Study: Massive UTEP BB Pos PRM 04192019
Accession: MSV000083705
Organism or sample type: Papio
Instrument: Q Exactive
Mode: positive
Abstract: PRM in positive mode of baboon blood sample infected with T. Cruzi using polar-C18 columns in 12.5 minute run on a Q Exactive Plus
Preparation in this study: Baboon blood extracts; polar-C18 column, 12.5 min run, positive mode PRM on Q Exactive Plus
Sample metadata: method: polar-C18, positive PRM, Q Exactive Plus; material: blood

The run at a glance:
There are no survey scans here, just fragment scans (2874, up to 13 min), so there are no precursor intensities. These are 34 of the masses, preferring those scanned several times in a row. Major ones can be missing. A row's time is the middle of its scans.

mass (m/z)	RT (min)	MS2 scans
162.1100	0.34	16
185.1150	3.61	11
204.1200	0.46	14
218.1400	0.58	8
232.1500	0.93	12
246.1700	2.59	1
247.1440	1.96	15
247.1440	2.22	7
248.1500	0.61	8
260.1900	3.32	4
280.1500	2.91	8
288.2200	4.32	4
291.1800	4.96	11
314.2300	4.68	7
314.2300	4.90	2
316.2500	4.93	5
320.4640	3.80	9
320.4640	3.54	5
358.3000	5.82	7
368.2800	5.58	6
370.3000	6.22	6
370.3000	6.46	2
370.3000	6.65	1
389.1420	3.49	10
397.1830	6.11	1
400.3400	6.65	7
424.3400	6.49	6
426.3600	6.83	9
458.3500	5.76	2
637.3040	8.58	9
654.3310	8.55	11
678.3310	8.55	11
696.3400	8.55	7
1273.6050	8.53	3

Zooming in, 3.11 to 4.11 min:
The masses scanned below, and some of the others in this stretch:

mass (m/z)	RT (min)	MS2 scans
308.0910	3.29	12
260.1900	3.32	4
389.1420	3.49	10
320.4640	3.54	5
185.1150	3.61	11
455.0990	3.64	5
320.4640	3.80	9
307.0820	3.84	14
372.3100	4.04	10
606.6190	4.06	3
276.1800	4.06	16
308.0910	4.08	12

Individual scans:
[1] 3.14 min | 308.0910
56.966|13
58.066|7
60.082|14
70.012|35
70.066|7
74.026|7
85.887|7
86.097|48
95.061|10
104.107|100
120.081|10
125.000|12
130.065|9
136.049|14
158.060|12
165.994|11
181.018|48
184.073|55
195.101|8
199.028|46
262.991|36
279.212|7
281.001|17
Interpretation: Fragments with one fitting formula: 120.081 C8H10N+, 104.107 C5H14NO+, 95.061 C5H7N2+, 86.097 C5H12N+, 70.066 C4H8N+, 60.082 C3H10N+, 58.066 C3H8N+. No formula scored well. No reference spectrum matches.

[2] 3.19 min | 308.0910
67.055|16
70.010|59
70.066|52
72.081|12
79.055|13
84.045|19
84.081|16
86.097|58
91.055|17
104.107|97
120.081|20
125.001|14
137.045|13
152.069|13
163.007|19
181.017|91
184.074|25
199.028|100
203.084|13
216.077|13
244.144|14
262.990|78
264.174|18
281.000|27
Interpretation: Ion formula probably C17H11N5Na+. A better scan would help confirm this.

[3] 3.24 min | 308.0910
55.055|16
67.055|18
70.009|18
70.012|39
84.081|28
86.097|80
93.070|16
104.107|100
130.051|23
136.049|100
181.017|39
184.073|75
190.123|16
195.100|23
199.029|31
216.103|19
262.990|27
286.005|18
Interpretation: Fragments with one fitting formula: 130.051 C5H8NO3+, 104.107 C5H14NO+, 86.097 C5H12N+, 84.081 C5H10N+, 67.055 C5H7+, 55.055 C4H7+. No formula scored well. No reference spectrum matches.

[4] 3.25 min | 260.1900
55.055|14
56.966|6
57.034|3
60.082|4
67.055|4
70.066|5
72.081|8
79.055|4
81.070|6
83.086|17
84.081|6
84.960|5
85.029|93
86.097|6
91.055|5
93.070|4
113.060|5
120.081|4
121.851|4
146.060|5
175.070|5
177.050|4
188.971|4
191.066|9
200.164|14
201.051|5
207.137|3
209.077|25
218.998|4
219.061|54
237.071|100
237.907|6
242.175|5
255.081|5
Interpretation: Fragments with one fitting formula: 86.097 C5H12N+, 84.081 C5H10N+, 83.086 C6H11+, 81.070 C6H9+, 72.081 C4H10N+, 55.055 C4H7+. No formula scored well. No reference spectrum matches.

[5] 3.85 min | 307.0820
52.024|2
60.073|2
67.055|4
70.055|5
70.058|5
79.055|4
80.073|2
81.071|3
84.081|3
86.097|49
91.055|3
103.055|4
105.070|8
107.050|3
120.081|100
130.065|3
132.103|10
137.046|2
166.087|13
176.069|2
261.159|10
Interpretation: Ion formula probably C16H11N4O3+. The call may need more than this one scan.

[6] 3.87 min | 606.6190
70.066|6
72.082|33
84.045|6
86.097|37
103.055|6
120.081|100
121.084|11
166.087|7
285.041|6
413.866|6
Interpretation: Candidate ion formulas, none certain: C40H80NO2+, score 0.86. If C40H80NO2+: assigned product ions: 120.081 C8H10N+, 103.055 C8H7+, 86.097 C5H12N+, 84.045 C4H6NO+, 72.082 C4H10N+, 70.066 C4H8N+. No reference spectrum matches.

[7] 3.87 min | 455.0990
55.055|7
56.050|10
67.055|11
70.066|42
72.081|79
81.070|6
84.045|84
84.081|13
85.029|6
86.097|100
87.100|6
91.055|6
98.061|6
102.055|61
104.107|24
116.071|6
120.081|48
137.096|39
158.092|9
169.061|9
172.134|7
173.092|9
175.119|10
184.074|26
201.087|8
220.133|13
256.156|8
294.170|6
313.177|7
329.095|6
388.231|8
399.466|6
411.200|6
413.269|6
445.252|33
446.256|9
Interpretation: Fragments with one fitting formula: 120.081 C8H10N+, 116.071 C5H10NO2+, 104.107 C5H14NO+, 102.055 C4H8NO2+, 91.055 C7H7+, 86.097 C5H12N+, 85.029 C4H5O2+, 84.081 C5H10N+, 84.045 C4H6NO+, 81.070 C6H9+, 72.081 C4H10N+, 70.066 C4H8N+, 67.055 C5H7+, 56.050 C3H6N+, 55.055 C4H7+. No formula scored well. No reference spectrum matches.

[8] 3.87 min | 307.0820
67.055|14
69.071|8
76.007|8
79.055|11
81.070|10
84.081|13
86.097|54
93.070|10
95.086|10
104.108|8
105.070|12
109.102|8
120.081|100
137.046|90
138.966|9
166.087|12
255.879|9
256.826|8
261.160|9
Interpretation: Fragments with one fitting formula: 120.081 C8H10N+, 109.102 C8H13+, 105.070 C8H9+, 104.108 C5H14NO+, 95.086 C7H11+, 93.070 C7H9+, 86.097 C5H12N+, 84.081 C5H10N+, 81.070 C6H9+, 79.055 C6H7+, 69.071 C5H9+, 67.055 C5H7+. No formula scored well. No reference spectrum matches.

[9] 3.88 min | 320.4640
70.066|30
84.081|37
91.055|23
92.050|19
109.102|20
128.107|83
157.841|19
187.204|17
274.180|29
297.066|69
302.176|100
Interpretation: Fragments with one fitting formula: 109.102 C8H13+, 92.050 C6H6N+, 91.055 C7H7+, 84.081 C5H10N+, 70.066 C4H8N+. No formula scored well. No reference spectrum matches.

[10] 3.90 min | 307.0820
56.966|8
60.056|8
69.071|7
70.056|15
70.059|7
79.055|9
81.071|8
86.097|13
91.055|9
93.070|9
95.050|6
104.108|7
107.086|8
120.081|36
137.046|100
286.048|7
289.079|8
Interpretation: Ion formula probably C16H11N4O3+. The call may need more than this one scan.
Peak assignments: 137.046 = C5H5N4O+

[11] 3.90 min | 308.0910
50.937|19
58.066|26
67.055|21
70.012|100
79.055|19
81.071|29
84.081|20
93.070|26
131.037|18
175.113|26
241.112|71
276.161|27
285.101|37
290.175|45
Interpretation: Fragments with one fitting formula: 93.070 C7H9+, 84.081 C5H10N+, 81.071 C6H9+, 79.055 C6H7+, 67.055 C5H7+, 58.066 C3H8N+. No formula scored well. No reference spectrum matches.

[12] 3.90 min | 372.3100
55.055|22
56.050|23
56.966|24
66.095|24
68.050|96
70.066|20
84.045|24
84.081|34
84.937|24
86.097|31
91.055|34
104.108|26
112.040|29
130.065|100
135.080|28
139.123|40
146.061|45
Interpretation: Ion formula probably C21H42NO4+. A better scan would help confirm this.
Peak assignments: 55.055 = C4H7+; 56.050 = C3H6N+; 68.050 = C4H6N+; 70.066 = C4H8N+; 84.045 = C4H6NO+; 84.081 = C5H10N+; 86.097 = C5H12N+; 91.055 = C7H7+; 104.108 = C5H14NO+; 112.040 = C5H6NO2+; 130.065 = C9H8N+; 135.080 = C9H11O+

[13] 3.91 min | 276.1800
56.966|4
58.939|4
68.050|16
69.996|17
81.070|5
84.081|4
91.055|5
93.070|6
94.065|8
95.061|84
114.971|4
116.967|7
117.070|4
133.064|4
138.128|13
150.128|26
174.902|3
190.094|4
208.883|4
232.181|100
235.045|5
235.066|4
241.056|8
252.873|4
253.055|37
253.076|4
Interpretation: Fragments with one fitting formula: 138.128 C9H16N+, 95.061 C5H7N2+, 94.065 C6H8N+, 93.070 C7H9+, 81.070 C6H9+, 68.050 C4H6N+. No formula scored well. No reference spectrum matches.

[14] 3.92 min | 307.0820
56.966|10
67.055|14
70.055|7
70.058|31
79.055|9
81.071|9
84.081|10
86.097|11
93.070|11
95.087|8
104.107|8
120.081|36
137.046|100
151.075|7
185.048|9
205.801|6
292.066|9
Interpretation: Fragments with one fitting formula: 120.081 C8H10N+, 104.107 C5H14NO+, 95.087 C7H11+, 93.070 C7H9+, 86.097 C5H12N+, 84.081 C5H10N+, 81.071 C6H9+, 79.055 C6H7+, 67.055 C5H7+. No formula scored well. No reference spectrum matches.

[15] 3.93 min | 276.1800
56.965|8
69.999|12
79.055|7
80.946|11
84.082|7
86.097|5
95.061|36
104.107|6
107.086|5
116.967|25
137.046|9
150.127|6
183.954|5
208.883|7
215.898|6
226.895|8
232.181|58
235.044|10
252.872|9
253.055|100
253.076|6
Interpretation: Fragments with one fitting formula: 104.107 C5H14NO+, 95.061 C5H7N2+, 84.082 C5H10N+, 79.055 C6H7+. No formula scored well. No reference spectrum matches.

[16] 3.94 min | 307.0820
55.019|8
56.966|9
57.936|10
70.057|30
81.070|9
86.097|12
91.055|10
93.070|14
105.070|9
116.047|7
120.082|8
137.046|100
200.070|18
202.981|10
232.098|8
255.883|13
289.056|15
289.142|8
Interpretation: Ion formula probably C16H11N4O3+. The call may need more than this one scan.

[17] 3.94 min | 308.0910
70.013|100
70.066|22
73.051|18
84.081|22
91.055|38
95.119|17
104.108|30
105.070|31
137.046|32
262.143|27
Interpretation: Fragments with one fitting formula: 105.070 C8H9+, 104.108 C5H14NO+, 91.055 C7H7+, 84.081 C5H10N+, 70.066 C4H8N+. No formula scored well. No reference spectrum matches.

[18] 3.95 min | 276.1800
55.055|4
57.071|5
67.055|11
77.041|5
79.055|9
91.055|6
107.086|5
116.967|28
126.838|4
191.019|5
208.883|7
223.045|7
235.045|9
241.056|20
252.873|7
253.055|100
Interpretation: Fragments with one fitting formula: 107.086 C8H11+, 91.055 C7H7+, 79.055 C6H7+, 67.055 C5H7+. No formula scored well. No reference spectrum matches.

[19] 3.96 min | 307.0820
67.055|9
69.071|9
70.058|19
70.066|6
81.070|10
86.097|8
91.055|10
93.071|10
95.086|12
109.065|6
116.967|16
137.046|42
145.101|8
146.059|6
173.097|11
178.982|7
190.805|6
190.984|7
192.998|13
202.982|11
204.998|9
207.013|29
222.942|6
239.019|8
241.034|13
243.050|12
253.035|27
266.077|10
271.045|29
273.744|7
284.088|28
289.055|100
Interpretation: Ion formula probably C16H11N4O3+. The call may need more than this one scan.

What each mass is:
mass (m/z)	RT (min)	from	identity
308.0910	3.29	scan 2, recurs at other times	tentatively C17H11N5Na+ (perhaps background, or a peak's tail)
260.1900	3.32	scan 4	not assigned
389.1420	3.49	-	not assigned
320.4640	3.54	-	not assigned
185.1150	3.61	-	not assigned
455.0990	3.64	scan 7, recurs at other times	not assigned (perhaps background, or a peak's tail)
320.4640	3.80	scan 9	not assigned
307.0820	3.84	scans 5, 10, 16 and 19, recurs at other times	tentatively C16H11N4O3+ (perhaps background, or a peak's tail)
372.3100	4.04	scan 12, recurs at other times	tentatively C21H42NO4+ (perhaps background, or a peak's tail)
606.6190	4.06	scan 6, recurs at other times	not assigned (perhaps background, or a peak's tail)
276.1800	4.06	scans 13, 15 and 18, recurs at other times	not assigned (perhaps background, or a peak's tail)
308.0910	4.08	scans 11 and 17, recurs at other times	not assigned (perhaps background, or a peak's tail)